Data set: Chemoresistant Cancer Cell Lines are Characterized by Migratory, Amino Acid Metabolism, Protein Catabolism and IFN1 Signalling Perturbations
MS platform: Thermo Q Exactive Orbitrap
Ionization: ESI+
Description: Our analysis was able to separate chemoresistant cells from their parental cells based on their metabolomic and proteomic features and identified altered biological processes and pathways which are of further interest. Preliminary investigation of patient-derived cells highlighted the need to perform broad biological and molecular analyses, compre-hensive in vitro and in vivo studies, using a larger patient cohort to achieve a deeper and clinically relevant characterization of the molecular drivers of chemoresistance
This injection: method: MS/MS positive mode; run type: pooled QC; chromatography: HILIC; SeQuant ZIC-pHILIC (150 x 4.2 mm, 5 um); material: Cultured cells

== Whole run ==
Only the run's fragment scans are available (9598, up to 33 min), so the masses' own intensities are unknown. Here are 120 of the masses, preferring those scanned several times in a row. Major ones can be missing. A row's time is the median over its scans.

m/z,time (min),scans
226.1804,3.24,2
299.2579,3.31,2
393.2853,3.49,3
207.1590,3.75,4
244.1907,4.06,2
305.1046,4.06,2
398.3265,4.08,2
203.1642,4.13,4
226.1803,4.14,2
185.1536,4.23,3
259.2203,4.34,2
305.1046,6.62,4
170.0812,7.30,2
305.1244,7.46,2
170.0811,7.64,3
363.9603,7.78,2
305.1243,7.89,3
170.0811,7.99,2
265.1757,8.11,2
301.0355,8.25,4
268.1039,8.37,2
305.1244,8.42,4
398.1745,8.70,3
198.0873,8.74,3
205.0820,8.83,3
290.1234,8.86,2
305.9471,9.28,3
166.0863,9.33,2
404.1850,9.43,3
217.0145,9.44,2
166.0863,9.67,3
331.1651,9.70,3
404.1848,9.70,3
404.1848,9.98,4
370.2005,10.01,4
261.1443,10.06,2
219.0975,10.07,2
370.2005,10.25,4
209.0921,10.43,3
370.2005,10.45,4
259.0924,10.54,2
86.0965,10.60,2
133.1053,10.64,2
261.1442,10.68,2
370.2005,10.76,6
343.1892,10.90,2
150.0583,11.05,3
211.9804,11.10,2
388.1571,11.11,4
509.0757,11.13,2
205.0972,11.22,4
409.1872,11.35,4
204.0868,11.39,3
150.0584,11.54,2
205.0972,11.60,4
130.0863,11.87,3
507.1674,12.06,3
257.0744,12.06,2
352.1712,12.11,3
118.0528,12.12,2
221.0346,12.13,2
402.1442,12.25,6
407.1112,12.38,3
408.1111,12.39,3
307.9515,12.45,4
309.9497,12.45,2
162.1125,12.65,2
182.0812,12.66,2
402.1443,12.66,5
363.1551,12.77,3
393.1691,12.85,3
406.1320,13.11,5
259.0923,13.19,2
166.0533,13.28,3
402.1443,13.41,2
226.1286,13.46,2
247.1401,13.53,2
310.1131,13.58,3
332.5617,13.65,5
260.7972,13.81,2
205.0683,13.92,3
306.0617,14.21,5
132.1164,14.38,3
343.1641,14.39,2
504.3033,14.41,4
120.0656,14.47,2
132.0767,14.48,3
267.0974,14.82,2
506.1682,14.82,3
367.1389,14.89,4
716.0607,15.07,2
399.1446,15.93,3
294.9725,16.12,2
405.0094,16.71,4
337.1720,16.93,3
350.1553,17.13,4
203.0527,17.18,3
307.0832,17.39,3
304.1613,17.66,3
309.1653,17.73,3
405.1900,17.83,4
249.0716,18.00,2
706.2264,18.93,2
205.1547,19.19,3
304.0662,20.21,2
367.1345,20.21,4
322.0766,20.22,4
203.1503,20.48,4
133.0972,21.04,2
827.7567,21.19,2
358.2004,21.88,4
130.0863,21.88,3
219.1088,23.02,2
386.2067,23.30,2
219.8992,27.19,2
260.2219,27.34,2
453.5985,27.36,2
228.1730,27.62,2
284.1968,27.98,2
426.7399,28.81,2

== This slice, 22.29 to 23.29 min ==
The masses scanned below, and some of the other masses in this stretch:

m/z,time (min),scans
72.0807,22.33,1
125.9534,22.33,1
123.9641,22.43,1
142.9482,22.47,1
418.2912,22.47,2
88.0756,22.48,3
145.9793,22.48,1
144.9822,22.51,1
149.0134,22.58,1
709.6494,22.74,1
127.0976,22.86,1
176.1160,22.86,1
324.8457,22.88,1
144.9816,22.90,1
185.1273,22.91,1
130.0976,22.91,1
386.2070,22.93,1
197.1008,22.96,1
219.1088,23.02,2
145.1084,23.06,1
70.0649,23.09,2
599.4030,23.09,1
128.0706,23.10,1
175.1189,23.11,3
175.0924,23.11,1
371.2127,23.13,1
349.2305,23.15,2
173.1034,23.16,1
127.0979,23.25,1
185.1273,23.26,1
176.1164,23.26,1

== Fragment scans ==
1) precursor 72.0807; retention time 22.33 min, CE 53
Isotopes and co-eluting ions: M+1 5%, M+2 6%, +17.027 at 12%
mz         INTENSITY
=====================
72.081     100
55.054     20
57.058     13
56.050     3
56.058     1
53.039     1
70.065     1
Ion C4H10N+, likely [M+H]+ of C4H9N; structure open. Estimated probability 0.90.
Peak formulas, by exact mass: 55.054: C4H7+ (loss of NH3); 56.050: C3H6N+ (loss of CH4); 72.081: C4H10N+ precursor
Candidates, with the chance of each: Pyrrolidine, C1CCNC1 as [M+H]+, p=0.24; 1-amino-2-methylpropan-2-ol, CC(C)(O)CN as [M+H-H2O]+, p=0.05; something else, p=0.71

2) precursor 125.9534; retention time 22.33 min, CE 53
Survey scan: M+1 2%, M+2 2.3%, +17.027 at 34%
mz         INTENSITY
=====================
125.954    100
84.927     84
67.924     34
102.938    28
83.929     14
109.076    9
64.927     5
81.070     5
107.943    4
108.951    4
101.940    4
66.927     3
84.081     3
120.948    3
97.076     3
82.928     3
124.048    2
Likely inorganic or metal-containing ion. Estimated probability 0.80.

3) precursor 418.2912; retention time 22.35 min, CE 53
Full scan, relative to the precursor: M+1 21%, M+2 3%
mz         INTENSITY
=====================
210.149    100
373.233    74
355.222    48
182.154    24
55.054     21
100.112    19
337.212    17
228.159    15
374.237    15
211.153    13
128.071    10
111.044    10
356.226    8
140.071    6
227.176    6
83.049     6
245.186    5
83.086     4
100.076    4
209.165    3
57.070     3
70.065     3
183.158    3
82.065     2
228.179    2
Tentative composition C20H40N3O6+. Estimated probability 0.68.
Peak formulas, by exact mass: 55.054: C4H7+; 83.049: C5H7O+; 83.086: C6H11+; 100.112: C6H14N+; 111.044: C6H7O2+; 128.071: C6H10NO2+; 140.071: C7H10NO2+; 182.154: C11H20NO+; 210.149: C12H20NO2+; 227.176: C12H23N2O2+; 228.159: C12H22NO3+; 245.186: C12H25N2O3+; 337.212: C18H29N2O4+; 355.222: C18H31N2O5+; 373.233: C18H33N2O6+ (loss of C2H7N)

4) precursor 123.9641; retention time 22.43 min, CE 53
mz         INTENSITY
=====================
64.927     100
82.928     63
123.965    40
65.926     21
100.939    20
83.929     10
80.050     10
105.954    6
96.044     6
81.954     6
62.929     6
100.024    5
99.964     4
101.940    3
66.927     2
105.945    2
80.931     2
Likely inorganic or metal-containing ion. Estimated probability 0.80. The spectrum may be mixed.

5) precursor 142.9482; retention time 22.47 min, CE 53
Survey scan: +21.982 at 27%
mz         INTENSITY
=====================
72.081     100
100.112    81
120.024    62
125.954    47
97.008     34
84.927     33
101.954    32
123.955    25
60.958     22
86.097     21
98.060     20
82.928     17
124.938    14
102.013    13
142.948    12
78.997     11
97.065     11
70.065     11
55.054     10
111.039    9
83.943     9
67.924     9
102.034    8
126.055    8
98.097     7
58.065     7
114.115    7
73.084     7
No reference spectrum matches. No confident formula. Mass differences fit H2O to 124.938, C2H4O2 to 82.928.

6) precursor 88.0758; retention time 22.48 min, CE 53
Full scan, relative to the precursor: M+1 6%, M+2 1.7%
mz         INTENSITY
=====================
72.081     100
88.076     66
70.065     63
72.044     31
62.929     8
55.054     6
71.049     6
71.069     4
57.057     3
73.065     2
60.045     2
Ion C4H10NO+, likely [M+H]+ of C4H9NO; structure open.

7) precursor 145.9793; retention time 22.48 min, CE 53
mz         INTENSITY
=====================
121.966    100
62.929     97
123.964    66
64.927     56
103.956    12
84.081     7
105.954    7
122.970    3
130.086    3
Likely inorganic or metal-containing ion. Estimated probability 0.80. The spectrum may be mixed.

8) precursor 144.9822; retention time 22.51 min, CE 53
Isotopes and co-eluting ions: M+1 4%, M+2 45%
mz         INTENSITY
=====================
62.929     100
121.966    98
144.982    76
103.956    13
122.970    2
Likely inorganic or metal-containing ion. Estimated probability 0.80.

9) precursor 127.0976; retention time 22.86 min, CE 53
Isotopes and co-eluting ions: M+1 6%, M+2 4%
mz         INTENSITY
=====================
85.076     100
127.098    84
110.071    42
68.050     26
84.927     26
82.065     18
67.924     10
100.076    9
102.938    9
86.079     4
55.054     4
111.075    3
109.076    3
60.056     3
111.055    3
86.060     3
Ion C5H11N4+, likely [M+H]+ of C5H10N4; structure open. Estimated probability 0.83. Class: Organonitrogen compounds.
Peak formulas, by exact mass: 68.050: C4H6N+ (loss of CH5N3); 85.076: C4H9N2+ (loss of CH2N2); 110.071: C5H8N3+ (loss of NH3); 127.098: C5H11N4+ precursor
Candidates for C5H10N4 [M+H]+, with the chance of each: 2-(3-cyanopropyl)guanidine, N#CCCCN=C(N)N, p=0.49; 5,6-dihydro-1H-pyridazine-2-carboximidamide, N=C(N)N1C=CCCN1, p=0.04; something else, p=0.47

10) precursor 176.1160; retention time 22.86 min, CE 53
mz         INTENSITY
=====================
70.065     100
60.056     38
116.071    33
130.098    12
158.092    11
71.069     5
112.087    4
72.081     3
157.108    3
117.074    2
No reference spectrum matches. No confident formula. By mass alone: 130.098 C5H12N3O+, 116.071 C5H10NO2+, 70.065 C4H8N+. Often a marker: 70.065 (proline immonium); isomers are possible. The spectrum may be mixed.

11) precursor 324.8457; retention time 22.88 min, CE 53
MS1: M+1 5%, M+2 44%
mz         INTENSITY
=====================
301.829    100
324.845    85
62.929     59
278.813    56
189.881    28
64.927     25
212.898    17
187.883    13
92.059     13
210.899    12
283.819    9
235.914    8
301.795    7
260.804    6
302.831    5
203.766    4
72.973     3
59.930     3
Likely inorganic or metal-containing ion. Estimated probability 0.80.

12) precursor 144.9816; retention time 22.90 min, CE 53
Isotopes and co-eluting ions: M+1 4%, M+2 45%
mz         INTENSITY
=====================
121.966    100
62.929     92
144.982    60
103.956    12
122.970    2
Likely inorganic or metal-containing ion. Estimated probability 0.80.

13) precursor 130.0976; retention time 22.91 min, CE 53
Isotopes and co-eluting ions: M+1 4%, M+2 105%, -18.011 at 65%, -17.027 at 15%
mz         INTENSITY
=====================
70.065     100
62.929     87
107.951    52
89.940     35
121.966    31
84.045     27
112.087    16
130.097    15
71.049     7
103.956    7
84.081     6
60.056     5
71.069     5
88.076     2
Tentative composition C5H12N3O+. Some main peaks are unassigned, so the spectrum may be mixed.

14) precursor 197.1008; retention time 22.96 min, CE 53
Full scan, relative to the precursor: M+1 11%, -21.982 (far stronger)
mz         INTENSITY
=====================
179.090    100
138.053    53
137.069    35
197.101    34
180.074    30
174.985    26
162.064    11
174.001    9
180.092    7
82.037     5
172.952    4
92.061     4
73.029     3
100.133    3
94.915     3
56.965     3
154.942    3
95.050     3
Neutral formula C6H14N4O2 ([M+Na]+); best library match Arginine, SMILES N=C(N)NCCCC(N)C(=O)O. Class: Carboxylic acids and derivatives.
Peak formulas, by exact mass: 137.069: C5H10N2NaO+ (loss of CH4N2O); 138.053: C5H9NNaO2+ (loss of CH5N3); 179.090: C6H12N4NaO+ (loss of H2O); 180.074: C6H11N3NaO2+ (loss of NH3); 197.101: C6H14N4NaO2+ precursor

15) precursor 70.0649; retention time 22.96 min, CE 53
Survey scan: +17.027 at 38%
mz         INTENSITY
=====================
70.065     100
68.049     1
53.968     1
Ion formula C4H8N+; adduct and structure open. Possibly formed in the source.

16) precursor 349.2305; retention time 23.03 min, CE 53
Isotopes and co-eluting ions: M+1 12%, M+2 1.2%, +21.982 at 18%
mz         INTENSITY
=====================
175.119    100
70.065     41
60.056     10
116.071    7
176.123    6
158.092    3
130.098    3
Ion formula C12H29N8O4+; adduct and structure open. Estimated probability 0.99. Class: Carboxylic acids and derivatives.
Peak formulas, by exact mass: 70.065: C4H8N+; 116.071: C5H10NO2+; 175.119: C6H15N4O2+

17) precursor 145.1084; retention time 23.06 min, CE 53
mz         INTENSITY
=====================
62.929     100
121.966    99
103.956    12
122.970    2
Tentative composition C5H13N4O+. This spectrum alone may not be enough to confirm it. Some main peaks are unassigned, so the spectrum may be mixed. The spectrum may be mixed.

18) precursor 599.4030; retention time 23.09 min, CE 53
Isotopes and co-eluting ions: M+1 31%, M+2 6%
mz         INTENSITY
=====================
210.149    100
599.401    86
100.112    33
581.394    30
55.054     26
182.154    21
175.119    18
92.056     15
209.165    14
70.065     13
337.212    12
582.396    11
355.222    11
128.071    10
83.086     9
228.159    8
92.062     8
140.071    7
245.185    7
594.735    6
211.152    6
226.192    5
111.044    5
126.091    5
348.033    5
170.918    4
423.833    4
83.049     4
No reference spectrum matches. No confident formula. Mass differences fit H2O to 581.394. By mass alone: 140.071 C7H10NO2+, 128.071 C6H10NO2+, 126.091 C7H12NO+, 111.044 C6H7O2+, 100.112 C6H14N+, 83.086 C6H11+, 70.065 C4H8N+, 55.054 C4H7+.

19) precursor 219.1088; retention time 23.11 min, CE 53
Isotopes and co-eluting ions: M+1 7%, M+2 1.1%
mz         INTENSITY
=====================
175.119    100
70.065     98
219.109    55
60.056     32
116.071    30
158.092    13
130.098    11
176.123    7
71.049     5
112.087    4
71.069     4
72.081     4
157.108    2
Ion C7H15N4O4+, likely [M+H]+ of C7H14N4O4; structure open. Estimated probability 0.98. Class: Carboxylic acids and derivatives.
Peak formulas, by exact mass: 70.065: C4H8N+; 71.049: C4H7O+; 112.087: C5H10N3+; 116.071: C5H10NO2+; 130.098: C5H12N3O+ (loss of C2H3NO3); 158.092: C6H12N3O2+ (loss of CH3NO2); 175.119: C6H15N4O2+ (loss of CO2); 219.109: C7H15N4O4+ precursor
Candidates for C7H14N4O4 [M+H]+, with the chance of each: 2-(carboxyamino)-5-(diaminomethylideneamino)pentanoic acid, NC(N)=NCCCC(NC(=O)O)C(=O)O (in silico), p=0.09; N=C(NCCCC(N)C(=O)O)NC(=O)O (in silico), p=0.07; N=C(N)N(CCCC(N)C(=O)O)C(=O)O (in silico), p=0.03; something else, p=0.81

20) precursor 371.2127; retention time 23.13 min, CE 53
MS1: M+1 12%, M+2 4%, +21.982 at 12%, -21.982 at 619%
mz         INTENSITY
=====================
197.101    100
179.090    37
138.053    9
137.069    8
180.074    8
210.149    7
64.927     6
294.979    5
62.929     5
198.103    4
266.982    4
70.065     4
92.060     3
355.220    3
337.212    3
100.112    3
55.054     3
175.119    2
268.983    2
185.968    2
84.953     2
Ion formula C12H28N8NaO4+; adduct and structure open. Estimated probability 0.98. Class: Carboxylic acids and derivatives.
Peak formulas, by exact mass: 137.069: C5H10N2NaO+; 179.090: C6H12N4NaO+; 180.074: C6H11N3NaO2+; 197.101: C6H14N4NaO2+

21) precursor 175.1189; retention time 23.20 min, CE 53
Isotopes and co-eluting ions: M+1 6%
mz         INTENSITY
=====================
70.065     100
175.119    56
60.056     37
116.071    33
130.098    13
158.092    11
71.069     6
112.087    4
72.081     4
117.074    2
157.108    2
[M+H]+, C6H14N4O2, N=C(N)NCCCC(N)C(=O)O, Arginine [level 2] A positional isomer or stereoisomer could give the same spectrum. Belongs to Organic acids and derivatives / Carboxylic acids and derivatives.
Peak formulas, by exact mass: 70.065: C4H8N+; 72.081: C4H10N+; 112.087: C5H10N3+ (loss of CH5NO2); 116.071: C5H10NO2+ (loss of CH5N3); 130.098: C5H12N3O+ (loss of CH3NO); 158.092: C6H12N3O2+ (loss of NH3); 175.119: C6H15N4O2+ precursor

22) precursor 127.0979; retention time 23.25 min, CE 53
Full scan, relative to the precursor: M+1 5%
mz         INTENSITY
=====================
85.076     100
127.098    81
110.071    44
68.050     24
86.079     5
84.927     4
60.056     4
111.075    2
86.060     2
Ion C5H11N4+, likely [M+H]+ of C5H10N4; structure open. Estimated probability 0.87. Class: Organonitrogen compounds.
Peak formulas, by exact mass: 68.050: C4H6N+ (loss of CH5N3); 85.076: C4H9N2+ (loss of CH2N2); 110.071: C5H8N3+ (loss of NH3); 127.098: C5H11N4+ precursor
Candidates for C5H10N4 [M+H]+, with the chance of each: 2-(3-cyanopropyl)guanidine, N#CCCCN=C(N)N, p=0.49; 5,6-dihydro-1H-pyridazine-2-carboximidamide, N=C(N)N1C=CCCN1, p=0.04; something else, p=0.47

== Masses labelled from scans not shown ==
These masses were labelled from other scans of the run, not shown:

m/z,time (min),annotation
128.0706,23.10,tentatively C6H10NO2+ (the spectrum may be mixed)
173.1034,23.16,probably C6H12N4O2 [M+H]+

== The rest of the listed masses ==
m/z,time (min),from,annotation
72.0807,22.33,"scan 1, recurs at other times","probably C4H9N [M+H]+ (perhaps background, or a peak's tail)"
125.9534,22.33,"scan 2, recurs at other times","probably an inorganic or metal-containing ion (perhaps background, or a peak's tail)"
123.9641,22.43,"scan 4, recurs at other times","probably an inorganic or metal-containing ion (perhaps background, or a peak's tail)"
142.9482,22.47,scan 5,unlabelled
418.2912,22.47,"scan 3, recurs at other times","tentatively C20H40N3O6+ (perhaps background, or a peak's tail)"
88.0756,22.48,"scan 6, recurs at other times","probably C4H9NO [M+H]+ (perhaps background, or a peak's tail)"
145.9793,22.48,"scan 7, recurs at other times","probably an inorganic or metal-containing ion (perhaps background, or a peak's tail)"
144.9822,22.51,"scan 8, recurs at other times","probably an inorganic or metal-containing ion (perhaps background, or a peak's tail)"
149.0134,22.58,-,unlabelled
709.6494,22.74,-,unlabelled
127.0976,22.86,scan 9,probably C5H10N4 [M+H]+
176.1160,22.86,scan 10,unlabelled
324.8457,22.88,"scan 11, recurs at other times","probably an inorganic or metal-containing ion (perhaps background, or a peak's tail)"
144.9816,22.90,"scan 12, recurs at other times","probably an inorganic or metal-containing ion (perhaps background, or a peak's tail)"
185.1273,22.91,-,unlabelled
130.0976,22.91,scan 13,tentatively C5H12N3O+ (the spectrum may be mixed)
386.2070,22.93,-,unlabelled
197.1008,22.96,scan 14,"putatively Arginine, C6H14N4O2 [M+Na]+"
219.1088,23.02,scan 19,probably C7H14N4O4 [M+H]+
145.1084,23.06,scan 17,tentatively C5H13N4O+ (the spectrum may be mixed)
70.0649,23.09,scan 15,probably C4H8N+
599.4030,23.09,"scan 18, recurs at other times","unlabelled (perhaps background, or a peak's tail)"
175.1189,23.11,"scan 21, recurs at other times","putatively Arginine, C6H14N4O2 [M+H]+ (perhaps background, or a peak's tail)"
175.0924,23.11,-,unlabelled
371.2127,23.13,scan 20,C12H28N8NaO4+
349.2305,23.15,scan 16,C12H29N8O4+
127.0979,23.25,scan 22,probably C5H10N4 [M+H]+
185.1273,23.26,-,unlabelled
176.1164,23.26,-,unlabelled